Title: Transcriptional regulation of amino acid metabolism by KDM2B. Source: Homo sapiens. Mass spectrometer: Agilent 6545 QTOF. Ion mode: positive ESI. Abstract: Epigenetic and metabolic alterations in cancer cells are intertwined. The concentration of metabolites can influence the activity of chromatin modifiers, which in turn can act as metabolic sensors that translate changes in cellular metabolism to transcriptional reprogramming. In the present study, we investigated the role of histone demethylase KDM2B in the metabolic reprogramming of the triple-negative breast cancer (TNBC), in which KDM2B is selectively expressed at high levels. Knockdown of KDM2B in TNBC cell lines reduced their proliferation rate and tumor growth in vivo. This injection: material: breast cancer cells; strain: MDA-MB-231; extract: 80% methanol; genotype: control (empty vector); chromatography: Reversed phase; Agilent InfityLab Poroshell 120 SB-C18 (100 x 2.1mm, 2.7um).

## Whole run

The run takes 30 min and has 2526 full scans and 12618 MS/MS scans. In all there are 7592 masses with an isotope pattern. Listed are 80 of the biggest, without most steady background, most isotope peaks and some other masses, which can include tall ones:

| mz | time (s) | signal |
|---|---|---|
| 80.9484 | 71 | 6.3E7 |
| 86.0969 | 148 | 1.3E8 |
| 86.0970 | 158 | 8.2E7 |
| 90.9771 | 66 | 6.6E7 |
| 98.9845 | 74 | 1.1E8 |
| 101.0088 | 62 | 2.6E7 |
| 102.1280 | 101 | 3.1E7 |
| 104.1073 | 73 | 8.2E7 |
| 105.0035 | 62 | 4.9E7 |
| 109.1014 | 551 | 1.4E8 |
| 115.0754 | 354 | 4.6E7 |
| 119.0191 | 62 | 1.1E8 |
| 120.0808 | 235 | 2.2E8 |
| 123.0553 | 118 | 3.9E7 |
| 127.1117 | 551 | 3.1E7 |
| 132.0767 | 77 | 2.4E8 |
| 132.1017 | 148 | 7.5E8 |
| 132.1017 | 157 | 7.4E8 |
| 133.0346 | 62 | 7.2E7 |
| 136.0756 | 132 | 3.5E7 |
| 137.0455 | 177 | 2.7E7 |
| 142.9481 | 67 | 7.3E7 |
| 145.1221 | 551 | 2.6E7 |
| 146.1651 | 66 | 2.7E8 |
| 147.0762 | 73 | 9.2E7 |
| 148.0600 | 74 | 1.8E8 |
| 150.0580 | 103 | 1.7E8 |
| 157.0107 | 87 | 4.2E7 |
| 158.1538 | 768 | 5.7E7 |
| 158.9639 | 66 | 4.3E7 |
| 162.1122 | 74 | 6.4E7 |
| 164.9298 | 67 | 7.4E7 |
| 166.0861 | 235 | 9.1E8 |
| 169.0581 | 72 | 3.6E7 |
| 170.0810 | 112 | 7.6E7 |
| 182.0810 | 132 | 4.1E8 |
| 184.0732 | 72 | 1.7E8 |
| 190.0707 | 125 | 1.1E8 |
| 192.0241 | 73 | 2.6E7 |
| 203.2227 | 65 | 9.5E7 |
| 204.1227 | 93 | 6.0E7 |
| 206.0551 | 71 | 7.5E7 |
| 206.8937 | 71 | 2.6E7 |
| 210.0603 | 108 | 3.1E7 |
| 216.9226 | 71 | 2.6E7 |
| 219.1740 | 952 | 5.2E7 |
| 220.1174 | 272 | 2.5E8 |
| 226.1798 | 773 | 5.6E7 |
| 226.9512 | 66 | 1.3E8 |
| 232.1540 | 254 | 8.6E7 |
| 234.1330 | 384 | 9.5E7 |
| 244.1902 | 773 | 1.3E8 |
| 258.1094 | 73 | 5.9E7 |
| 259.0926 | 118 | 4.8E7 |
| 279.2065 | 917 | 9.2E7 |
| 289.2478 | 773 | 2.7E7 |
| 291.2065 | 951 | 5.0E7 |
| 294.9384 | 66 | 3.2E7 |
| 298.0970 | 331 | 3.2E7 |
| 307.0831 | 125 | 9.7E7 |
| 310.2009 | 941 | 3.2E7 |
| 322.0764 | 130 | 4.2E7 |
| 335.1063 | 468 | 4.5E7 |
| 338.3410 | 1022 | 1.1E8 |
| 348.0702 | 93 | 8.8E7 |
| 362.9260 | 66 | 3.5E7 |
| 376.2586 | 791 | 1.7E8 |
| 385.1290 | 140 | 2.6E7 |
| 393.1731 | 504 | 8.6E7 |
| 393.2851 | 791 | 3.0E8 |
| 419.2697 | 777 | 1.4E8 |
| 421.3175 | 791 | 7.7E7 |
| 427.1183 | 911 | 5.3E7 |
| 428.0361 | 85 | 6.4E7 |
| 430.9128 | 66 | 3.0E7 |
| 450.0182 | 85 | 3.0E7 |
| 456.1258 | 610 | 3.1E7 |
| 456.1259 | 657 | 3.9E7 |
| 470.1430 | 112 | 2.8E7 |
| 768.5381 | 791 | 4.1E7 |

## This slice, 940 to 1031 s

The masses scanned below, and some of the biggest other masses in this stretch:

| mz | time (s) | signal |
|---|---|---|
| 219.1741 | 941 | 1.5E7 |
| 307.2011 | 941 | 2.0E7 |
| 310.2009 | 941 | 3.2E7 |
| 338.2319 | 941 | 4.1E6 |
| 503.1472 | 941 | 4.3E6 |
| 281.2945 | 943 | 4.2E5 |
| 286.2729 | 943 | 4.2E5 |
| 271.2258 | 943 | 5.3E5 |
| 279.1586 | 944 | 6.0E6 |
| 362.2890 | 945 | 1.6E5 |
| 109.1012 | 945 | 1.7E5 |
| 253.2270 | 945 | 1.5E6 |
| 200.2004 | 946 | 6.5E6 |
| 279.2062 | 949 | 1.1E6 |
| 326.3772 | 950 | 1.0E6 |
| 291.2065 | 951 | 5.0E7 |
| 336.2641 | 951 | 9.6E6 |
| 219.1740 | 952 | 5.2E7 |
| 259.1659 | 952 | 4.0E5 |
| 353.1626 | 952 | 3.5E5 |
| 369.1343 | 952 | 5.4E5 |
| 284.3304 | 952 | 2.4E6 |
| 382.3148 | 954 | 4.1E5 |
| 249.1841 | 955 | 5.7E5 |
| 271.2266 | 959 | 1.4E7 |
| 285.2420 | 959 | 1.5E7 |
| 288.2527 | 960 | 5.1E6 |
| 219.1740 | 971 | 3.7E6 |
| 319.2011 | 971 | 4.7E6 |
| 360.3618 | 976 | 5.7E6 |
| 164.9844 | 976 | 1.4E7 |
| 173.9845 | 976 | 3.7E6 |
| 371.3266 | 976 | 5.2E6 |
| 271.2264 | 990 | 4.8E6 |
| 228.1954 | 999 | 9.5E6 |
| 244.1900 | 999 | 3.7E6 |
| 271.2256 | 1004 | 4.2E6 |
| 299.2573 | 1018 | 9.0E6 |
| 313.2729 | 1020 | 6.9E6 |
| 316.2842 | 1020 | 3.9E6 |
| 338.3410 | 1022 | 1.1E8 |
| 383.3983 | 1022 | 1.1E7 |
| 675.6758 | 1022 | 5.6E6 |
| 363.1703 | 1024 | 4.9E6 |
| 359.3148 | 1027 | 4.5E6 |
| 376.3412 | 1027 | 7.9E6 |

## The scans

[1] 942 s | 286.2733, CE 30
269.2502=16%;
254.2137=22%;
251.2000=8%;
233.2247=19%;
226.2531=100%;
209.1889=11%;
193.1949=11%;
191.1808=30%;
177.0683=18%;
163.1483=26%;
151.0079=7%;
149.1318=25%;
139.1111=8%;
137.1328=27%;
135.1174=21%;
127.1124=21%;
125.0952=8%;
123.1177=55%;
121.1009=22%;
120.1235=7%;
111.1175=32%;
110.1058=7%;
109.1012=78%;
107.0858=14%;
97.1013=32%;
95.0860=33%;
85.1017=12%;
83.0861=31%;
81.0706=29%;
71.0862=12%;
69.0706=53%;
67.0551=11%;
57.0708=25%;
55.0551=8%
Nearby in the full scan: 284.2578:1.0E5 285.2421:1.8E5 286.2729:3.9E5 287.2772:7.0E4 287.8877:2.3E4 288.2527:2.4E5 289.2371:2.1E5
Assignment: Ion formula C17H36NO2+; adduct and structure open. (p = 1.00).
Peaks: 226.2531: C15H32N+ (C2H4O2 lost) | 193.1949: C14H25+ | 191.1808: C14H23+ | 137.1328: C10H17+ | 135.1174: C10H15+ | 127.1124: C8H15O+ (C9H21NO lost) | 123.1177: C9H15+ | 121.1009: C9H13+ | 111.1175: C8H15+ (C9H21NO2 lost) | 109.1012: C8H13+ | 107.0858: C8H11+ | 97.1013: C7H13+ (C10H23NO2 lost) | 95.0860: C7H11+ | 85.1017: C6H13+ | 83.0861: C6H11+ | 81.0706: C6H9+ | 71.0862: C5H11+ | 69.0706: C5H9+ | 67.0551: C5H7+ | 57.0708: C4H9+ | 55.0551: C4H7+

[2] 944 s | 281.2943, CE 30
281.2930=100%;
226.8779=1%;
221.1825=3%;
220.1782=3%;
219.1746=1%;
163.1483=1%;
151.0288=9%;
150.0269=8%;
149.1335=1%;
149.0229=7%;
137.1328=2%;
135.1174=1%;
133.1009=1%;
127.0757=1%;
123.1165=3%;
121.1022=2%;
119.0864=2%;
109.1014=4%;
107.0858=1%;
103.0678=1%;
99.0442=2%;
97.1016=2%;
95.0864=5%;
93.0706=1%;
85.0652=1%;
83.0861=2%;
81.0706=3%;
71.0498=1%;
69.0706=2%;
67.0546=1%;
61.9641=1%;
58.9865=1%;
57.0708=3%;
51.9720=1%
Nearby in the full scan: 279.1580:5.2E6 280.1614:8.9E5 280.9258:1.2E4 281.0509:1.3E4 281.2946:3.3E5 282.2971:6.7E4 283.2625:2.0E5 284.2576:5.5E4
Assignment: By mass alone: 137.1328 C10H17+, 109.1014 C8H13+, 97.1016 C7H13+, 83.0861 C6H11+, 81.0706 C6H9+, 71.0498 C4H7O+, 69.0706 C5H9+, 67.0546 C5H7+. No confident formula. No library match.

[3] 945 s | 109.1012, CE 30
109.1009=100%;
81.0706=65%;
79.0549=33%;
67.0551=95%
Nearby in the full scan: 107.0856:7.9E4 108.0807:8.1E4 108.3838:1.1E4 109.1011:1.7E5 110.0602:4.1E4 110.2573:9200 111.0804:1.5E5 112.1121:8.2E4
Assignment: Ion formula C8H13+; adduct and structure open. (p = 1.00).
Peaks: 109.1009: precursor | 81.0706: C6H9+ (C2H4 lost) | 79.0549: C6H7+ (C2H6 lost) | 67.0551: C5H7+ (C3H6 lost)

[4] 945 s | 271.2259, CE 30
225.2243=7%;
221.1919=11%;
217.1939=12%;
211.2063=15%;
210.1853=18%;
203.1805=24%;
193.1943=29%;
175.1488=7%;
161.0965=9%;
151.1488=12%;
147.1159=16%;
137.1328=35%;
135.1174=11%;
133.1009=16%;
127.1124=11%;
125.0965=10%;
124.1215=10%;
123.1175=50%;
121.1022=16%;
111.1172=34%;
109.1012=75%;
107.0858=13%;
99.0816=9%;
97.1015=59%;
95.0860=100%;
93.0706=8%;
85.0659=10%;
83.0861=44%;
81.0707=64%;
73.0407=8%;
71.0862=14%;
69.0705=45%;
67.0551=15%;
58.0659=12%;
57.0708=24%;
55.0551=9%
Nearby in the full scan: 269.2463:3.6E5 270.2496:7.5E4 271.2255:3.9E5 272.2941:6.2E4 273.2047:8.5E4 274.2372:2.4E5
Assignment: Ion formula C16H31O3+; adduct and structure open. (p = 1.00).
Peaks: 211.2063: C14H27O+ (C2H4O2 lost) | 203.1805: C15H23+ | 175.1488: C13H19+ | 151.1488: C11H19+ (C5H12O3 lost) | 137.1328: C10H17+ (C6H14O3 lost) | 135.1174: C10H15+ | 133.1009: C10H13+ | 127.1124: C8H15O+ (C8H16O2 lost) | 125.0965: C8H13O+ (C8H18O2 lost) | 123.1175: C9H15+ (C7H16O3 lost) | 121.1022: C9H13+ | 111.1172: C8H15+ (C8H16O3 lost) | 109.1012: C8H13+ (C8H18O3 lost) | 107.0858: C8H11+ | 99.0816: C6H11O+ (C10H20O2 lost) | 97.1015: C7H13+ (C9H18O3 lost) | 95.0860: C7H11+ (C9H20O3 lost) | 93.0706: C7H9+ | 85.0659: C5H9O+ (C11H22O2 lost) | 83.0861: C6H11+ (C10H20O3 lost) | 81.0707: C6H9+ (C10H22O3 lost) | 71.0862: C5H11+ | 69.0705: C5H9+ | 67.0551: C5H7+ | 57.0708: C4H9+ | 55.0551: C4H7+

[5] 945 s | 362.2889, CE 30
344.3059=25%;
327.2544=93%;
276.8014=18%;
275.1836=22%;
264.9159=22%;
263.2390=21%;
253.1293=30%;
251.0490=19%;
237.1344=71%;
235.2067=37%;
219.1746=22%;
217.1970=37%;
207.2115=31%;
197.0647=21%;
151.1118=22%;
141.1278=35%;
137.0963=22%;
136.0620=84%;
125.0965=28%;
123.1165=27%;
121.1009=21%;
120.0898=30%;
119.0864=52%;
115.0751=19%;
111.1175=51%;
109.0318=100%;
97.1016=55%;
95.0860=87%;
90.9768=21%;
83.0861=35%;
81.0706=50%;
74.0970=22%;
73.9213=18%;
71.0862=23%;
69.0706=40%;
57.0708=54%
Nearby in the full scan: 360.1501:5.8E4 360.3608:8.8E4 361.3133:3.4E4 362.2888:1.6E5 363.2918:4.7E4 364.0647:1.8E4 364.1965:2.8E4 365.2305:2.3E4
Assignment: Ion formula probably C19H40NO5+. (p = 0.86).
Peaks: 327.2544: C19H35O4+ (H2O + NH3 lost) | 235.2067: C16H27O+ | 151.1118: C10H15O+ | 141.1278: C9H17O+ | 137.0963: C9H13O+ | 125.0965: C8H13O+ | 123.1165: C9H15+ | 121.1009: C9H13+ | 119.0864: C9H11+ | 115.0751: C6H11O2+ | 111.1175: C8H15+ | 97.1016: C7H13+ | 95.0860: C7H11+ | 83.0861: C6H11+ | 81.0706: C6H9+ | 74.0970: C4H12N+ | 71.0862: C5H11+ | 69.0706: C5H9+ | 57.0708: C4H9+

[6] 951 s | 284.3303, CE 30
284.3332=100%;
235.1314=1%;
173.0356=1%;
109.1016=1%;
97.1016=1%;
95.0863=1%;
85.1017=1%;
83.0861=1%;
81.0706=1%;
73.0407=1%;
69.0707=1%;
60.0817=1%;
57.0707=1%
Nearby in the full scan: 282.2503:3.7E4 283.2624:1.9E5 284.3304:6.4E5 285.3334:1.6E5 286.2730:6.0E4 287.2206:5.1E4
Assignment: Ion formula C19H42N+; adduct and structure open.

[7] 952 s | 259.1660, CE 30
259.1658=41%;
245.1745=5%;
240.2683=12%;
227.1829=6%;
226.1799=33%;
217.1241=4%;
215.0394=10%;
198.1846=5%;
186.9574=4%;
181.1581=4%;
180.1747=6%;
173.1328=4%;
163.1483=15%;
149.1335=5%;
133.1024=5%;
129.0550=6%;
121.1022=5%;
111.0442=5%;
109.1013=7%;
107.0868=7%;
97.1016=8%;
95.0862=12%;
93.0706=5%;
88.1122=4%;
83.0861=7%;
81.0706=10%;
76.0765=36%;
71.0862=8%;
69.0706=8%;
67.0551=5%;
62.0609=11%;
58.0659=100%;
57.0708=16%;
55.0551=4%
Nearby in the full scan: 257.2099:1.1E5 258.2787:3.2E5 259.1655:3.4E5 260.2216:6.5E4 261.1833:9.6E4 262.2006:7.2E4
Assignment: By mass alone: 163.1483 C12H19+, 129.0550 C6H9O3+, 109.1013 C8H13+, 97.1016 C7H13+, 95.0862 C7H11+, 93.0706 C7H9+, 83.0861 C6H11+, 81.0706 C6H9+, 76.0765 C3H10NO+, 71.0862 C5H11+, 69.0706 C5H9+. No confident formula. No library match.

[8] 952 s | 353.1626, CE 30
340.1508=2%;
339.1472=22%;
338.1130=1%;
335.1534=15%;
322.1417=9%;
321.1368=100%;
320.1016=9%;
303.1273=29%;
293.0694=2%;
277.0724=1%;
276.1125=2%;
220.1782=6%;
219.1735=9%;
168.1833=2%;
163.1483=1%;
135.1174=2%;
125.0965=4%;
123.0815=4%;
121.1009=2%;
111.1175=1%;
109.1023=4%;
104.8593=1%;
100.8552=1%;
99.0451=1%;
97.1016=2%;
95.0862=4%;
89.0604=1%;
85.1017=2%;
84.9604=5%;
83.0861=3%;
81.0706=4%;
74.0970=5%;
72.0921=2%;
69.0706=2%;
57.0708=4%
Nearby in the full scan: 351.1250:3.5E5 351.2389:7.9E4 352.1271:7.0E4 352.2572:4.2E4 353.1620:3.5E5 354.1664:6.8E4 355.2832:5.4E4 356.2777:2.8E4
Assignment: Precursor loses H2O to 335.1534. Tentative formulas, best first: C17H26N2O4P+ 0.67; C15H29O7S+ 0.09. The first would be C17H25N2O4P as [M+H]+. Assuming C17H26N2O4P+: fragment formulas: 339.1472 C16H24N2O4P+, 335.1534 C17H24N2O3P+, 321.1368 C16H22N2O3P+, 123.0815 C8H11O+, 109.1023 C8H13+, 95.0862 C7H11+, 81.0706 C6H9+, 74.0970 C4H12N+. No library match.

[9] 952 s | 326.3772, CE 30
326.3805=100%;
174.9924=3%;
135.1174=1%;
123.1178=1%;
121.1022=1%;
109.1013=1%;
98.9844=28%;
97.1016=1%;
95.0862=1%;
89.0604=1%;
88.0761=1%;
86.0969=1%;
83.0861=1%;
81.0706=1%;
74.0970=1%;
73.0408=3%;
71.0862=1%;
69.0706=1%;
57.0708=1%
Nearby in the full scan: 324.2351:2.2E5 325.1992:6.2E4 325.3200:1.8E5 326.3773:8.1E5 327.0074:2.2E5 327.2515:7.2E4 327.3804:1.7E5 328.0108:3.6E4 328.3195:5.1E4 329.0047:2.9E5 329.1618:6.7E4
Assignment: Ion formula probably C22H48N+. This spectrum alone may not be enough to confirm it.

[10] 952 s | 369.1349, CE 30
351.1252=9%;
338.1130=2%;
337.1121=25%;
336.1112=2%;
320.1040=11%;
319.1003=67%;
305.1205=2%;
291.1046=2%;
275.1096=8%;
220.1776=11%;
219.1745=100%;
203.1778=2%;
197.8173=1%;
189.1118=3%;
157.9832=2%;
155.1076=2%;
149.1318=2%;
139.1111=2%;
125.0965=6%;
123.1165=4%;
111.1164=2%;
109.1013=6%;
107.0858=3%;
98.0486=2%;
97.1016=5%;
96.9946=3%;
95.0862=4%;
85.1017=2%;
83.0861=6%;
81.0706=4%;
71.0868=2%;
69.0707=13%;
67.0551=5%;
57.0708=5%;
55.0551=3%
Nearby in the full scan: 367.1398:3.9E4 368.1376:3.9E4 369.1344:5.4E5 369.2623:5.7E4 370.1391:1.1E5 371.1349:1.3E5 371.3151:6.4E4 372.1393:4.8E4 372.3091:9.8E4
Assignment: By mass alone: 125.0965 C8H13O+, 109.1013 C8H13+, 83.0861 C6H11+. Tentative formulas, best first: C18H25O6S+ 0.08. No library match.

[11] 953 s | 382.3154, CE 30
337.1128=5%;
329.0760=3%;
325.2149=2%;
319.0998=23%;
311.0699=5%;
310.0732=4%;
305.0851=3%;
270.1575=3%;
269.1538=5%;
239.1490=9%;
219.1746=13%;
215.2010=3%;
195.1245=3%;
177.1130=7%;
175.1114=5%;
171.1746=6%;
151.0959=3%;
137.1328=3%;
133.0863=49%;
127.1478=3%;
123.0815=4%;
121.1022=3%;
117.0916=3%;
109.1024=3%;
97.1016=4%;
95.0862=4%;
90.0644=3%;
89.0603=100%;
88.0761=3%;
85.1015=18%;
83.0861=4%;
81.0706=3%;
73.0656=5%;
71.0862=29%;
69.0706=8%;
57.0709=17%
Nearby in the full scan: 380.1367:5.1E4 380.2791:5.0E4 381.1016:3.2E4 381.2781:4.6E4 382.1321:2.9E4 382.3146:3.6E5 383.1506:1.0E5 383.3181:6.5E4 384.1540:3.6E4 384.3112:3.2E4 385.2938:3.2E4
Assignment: [M+NH4]+ of C19H40O6; a weak lead is 3,6,9,12,15-Pentaoxatetracosan-1-ol, CCCCCCCCCOCCOCCOCCOCCOCCO or something close to it. (p = 0.50). Likely class: Organooxygen compounds.
Peaks: 239.1490: C10H23O6+ (C9H21N lost) | 177.1130: C8H17O4+ | 175.1114: C12H15O+ | 171.1746: C11H23O+ | 133.0863: C6H13O3+ | 95.0862: C7H11+ | 89.0603: C4H9O2+ | 85.1015: C6H13+ | 73.0656: C4H9O+ | 71.0862: C5H11+ | 69.0706: C5H9+ | 57.0709: C4H9+
Candidates for C19H40O6 [M+NH4]+, with the chance of each: 3,6,9,12,15-Pentaoxatetracosan-1-ol, CCCCCCCCCOCCOCCOCCOCCOCCO, p=0.09 | CCC(C)CCCCCOCCOCCOCCOCCOCCO, p=0.05 | CC(C)CCCCCCOCCOCCOCCOCCOCCO, p=0.03 | none of these, p=0.83

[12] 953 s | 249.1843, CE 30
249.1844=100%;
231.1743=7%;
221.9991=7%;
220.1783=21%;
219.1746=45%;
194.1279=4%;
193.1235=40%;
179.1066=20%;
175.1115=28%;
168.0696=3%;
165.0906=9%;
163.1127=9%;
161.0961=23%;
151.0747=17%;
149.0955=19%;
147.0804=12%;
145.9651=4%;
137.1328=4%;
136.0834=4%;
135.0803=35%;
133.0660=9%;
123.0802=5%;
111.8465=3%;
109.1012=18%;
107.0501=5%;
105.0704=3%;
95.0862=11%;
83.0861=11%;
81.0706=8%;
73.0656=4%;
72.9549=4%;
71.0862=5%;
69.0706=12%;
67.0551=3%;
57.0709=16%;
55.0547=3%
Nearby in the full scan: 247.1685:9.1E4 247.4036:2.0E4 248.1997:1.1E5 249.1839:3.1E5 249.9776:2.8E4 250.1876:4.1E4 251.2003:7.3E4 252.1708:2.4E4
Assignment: C16H25O2+; most likely C16H24O2 as [M+H]+. No structure assigned. (p = 0.86).
Peaks: 249.1844: precursor | 231.1743: C16H23O+ (H2O lost) | 219.1746: C15H23O+ (CH2O lost) | 193.1235: C12H17O2+ (C4H8 lost) | 179.1066: C11H15O2+ (C5H10 lost) | 175.1115: C12H15O+ (C4H10O lost) | 165.0906: C10H13O2+ (C6H12 lost) | 163.1127: C11H15O+ (C5H10O lost) | 161.0961: C11H13O+ (C5H12O lost) | 147.0804: C10H11O+ (C6H14O lost) | 137.1328: C10H17+ (C6H8O2 lost) | 135.0803: C9H11O+ (C7H14O lost) | 133.0660: C9H9O+ (C7H16O lost) | 123.0802: C8H11O+ (C8H14O lost) | 109.1012: C8H13+ (C8H12O2 lost) | 107.0501: C7H7O+ (C9H18O lost) | 105.0704: C8H9+ (C8H16O2 lost) | 95.0862: C7H11+ (C9H14O2 lost) | 83.0861: C6H11+ (C10H14O2 lost) | 81.0706: C6H9+ (C10H16O2 lost) | 73.0656: C4H9O+ (C12H16O lost) | 71.0862: C5H11+ (C11H14O2 lost) | 69.0706: C5H9+ (C11H16O2 lost) | 67.0551: C5H7+ (C11H18O2 lost) | 57.0709: C4H9+ (C12H16O2 lost) | 55.0547: C4H7+ (C12H18O2 lost)

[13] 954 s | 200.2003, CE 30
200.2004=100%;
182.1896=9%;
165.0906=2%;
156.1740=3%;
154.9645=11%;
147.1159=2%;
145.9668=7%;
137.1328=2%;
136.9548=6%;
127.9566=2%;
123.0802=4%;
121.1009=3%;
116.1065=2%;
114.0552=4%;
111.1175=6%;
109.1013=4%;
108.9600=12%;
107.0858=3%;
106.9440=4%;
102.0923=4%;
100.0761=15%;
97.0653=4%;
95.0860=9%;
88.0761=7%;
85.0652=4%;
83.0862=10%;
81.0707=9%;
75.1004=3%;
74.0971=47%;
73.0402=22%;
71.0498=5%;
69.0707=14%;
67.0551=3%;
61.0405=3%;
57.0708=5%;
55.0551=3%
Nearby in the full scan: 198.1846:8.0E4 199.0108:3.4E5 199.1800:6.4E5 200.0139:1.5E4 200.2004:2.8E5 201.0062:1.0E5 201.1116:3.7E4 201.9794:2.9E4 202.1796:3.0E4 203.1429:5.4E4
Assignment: Ion formula C12H26NO+; adduct and structure open. (p = 0.93).
Peaks: 200.2004: precursor | 116.1065: C6H14NO+ (C6H12 lost) | 111.1175: C8H15+ (C4H11NO lost) | 109.1013: C8H13+ | 107.0858: C8H11+ | 102.0923: C5H12NO+ (C7H14 lost) | 100.0761: C5H10NO+ (C7H16 lost) | 97.0653: C6H9O+ | 95.0860: C7H11+ | 88.0761: C4H10NO+ (C8H16 lost) | 85.0652: C5H9O+ (C7H17N lost) | 83.0862: C6H11+ (C6H15NO lost) | 81.0707: C6H9+ | 74.0971: C4H12N+ (C8H14O lost) | 71.0498: C4H7O+ (C8H19N lost) | 69.0707: C5H9+ (C7H17NO lost) | 67.0551: C5H7+ | 57.0708: C4H9+ (C8H17NO lost) | 55.0551: C4H7+ (C8H19NO lost)

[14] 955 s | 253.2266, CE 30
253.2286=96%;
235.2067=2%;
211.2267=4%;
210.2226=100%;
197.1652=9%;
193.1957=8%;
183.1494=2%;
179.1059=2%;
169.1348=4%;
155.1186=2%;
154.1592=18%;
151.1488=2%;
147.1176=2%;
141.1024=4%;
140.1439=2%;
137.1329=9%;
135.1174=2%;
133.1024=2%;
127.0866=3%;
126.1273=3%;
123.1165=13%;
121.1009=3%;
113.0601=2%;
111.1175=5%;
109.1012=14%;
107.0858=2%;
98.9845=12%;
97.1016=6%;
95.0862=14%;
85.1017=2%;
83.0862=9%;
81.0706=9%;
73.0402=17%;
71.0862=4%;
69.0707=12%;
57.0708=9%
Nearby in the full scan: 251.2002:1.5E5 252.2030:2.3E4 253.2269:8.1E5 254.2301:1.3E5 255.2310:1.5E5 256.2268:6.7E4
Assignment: Ion formula C15H29N2O+; adduct and structure open. Another ion of the same compound would help confirm this. (p = 0.94).
Peaks: 253.2286: precursor | 210.2226: C14H28N+ (HNCO lost) | 197.1652: C11H21N2O+ (C4H8 lost) | 193.1957: C14H25+ (CH4N2O lost) | 154.1592: C10H20N+ (C5H9NO lost) | 137.1329: C10H17+ (C5H12N2O lost) | 123.1165: C9H15+ (C6H14N2O lost) | 111.1175: C8H15+ (C7H14N2O lost) | 109.1012: C8H13+ (C7H16N2O lost) | 97.1016: C7H13+ (C8H16N2O lost) | 95.0862: C7H11+ (C8H18N2O lost) | 83.0862: C6H11+ (C9H18N2O lost) | 81.0706: C6H9+ (C9H20N2O lost) | 73.0402: C2H5N2O+ (C13H24 lost) | 71.0862: C5H11+ (C10H18N2O lost) | 69.0707: C5H9+ (C10H20N2O lost) | 57.0708: C4H9+ (C11H20N2O lost)

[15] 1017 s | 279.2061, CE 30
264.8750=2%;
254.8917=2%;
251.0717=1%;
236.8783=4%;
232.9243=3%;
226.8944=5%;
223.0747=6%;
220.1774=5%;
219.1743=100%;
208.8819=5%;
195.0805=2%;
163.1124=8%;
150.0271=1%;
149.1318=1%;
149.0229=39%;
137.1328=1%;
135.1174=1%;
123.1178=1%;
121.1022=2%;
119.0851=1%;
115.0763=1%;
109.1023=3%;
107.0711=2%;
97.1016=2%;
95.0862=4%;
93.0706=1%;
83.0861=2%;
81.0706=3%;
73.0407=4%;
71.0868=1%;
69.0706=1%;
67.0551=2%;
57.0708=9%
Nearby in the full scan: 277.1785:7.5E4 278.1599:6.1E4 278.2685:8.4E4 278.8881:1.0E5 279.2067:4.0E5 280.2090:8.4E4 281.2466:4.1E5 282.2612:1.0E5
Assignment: C16H27N2O2+; most likely C16H26N2O2 as [M+H]+. No structure assigned. (p = 0.97). Likely class: Benzene and substituted derivatives.
Peaks: 219.1743: C15H23O+ (CH4N2O lost) | 163.1124: C11H15O+ (C5H12N2O lost) | 57.0708: C4H9+
Candidates for C16H26N2O2 [M+H]+, with the chance of each: (3,5-ditert-butyl-4-hydroxyphenyl)methylurea, CC(C)(C)c1cc(CNC(N)=O)cc(C(C)(C)C)c1O, p=0.26 | CN(Cc1cc(C(C)(C)C)c(O)c(C(C)(C)C)c1)N=O (in silico), p=0.12 | none of these, p=0.62

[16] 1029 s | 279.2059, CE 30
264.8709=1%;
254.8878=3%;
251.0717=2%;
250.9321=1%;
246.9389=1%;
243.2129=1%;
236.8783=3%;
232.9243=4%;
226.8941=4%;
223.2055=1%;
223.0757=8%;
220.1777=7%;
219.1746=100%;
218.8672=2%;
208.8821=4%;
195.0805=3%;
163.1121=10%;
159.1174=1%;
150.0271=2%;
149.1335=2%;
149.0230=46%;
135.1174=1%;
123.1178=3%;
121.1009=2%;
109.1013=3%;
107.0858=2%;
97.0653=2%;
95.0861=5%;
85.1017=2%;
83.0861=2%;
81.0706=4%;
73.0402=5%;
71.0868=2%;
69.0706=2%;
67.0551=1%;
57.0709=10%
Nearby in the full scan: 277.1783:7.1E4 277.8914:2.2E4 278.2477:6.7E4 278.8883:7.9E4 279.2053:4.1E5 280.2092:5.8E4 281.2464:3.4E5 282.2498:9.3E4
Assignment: C16H27N2O2+; most likely C16H26N2O2 as [M+H]+. No structure assigned. (p = 0.97). Likely class: Benzene and substituted derivatives.
Peaks: 219.1746: C15H23O+ (CH4N2O lost) | 163.1121: C11H15O+ (C5H12N2O lost) | 95.0861: C7H11+ (C9H16N2O2 lost) | 73.0402: C2H5N2O+ | 57.0709: C4H9+
Candidates for C16H26N2O2 [M+H]+, with the chance of each: (3,5-ditert-butyl-4-hydroxyphenyl)methylurea, CC(C)(C)c1cc(CNC(N)=O)cc(C(C)(C)C)c1O, p=0.26 | CN(Cc1cc(C(C)(C)C)c(O)c(C(C)(C)C)c1)N=O (in silico), p=0.12 | none of these, p=0.62

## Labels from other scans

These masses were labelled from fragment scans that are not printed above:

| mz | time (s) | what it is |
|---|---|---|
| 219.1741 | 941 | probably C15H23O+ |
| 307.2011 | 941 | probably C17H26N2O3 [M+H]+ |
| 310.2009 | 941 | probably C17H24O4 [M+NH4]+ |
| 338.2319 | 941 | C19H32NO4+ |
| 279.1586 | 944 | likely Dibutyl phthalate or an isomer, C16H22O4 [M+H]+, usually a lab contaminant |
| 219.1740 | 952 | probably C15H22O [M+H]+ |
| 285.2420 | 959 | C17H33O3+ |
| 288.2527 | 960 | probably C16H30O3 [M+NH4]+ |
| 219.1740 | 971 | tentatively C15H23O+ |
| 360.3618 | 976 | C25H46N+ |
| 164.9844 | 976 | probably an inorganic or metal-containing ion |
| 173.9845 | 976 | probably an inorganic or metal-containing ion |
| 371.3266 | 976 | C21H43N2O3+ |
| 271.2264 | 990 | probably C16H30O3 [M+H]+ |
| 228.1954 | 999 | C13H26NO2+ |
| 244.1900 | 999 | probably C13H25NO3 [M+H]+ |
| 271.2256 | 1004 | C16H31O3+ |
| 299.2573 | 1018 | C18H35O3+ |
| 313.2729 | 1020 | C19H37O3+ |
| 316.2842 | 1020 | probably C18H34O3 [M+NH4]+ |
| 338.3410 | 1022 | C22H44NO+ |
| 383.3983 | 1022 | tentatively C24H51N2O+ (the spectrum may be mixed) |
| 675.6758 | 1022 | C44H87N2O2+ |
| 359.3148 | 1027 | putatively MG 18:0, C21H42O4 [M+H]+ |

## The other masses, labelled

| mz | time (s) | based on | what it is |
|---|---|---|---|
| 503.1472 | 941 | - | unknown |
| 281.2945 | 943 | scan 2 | unknown |
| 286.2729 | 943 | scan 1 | C17H36NO2+ |
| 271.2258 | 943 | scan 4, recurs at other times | C16H31O3+ (perhaps background, or a peak's tail) |
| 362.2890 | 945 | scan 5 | tentatively C19H40NO5+ |
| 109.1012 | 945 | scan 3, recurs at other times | C8H13+ (perhaps background, or a peak's tail) |
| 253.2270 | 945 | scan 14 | probably C15H29N2O+ |
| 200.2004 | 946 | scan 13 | C12H26NO+ |
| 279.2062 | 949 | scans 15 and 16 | probably C16H26N2O2 [M+H]+ |
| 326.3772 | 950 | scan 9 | tentatively C22H48N+ |
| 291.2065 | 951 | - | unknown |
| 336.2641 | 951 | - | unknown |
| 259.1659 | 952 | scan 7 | unknown |
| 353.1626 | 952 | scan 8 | unknown |
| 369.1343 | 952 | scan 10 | unknown |
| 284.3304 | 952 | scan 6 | probably C19H42N+ |
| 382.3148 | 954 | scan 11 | tentatively 3,6,9,12,15-Pentaoxatetracosan-1-ol or an isomer, C19H40O6 [M+NH4]+, usually a lab contaminant |
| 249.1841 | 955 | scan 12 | probably C16H24O2 [M+H]+ |
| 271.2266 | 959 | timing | probably [M+H]+ of the molecule that gives 288.2527 (C16H30O3) |
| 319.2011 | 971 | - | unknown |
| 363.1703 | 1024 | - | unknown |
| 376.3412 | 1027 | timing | probably [M+NH4]+ of the molecule that gives 359.3148 (putatively MG 18:0) |

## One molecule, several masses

- At 960 s, 2 masses probably come from one molecule, C16H30O3: 288.2527 [M+NH4]+ and 271.2266 [M+H]+.
- At 1027 s, 2 masses probably come from one molecule, putatively MG 18:0 (C21H42O4): 359.3148 [M+H]+ and 376.3412 [M+NH4]+.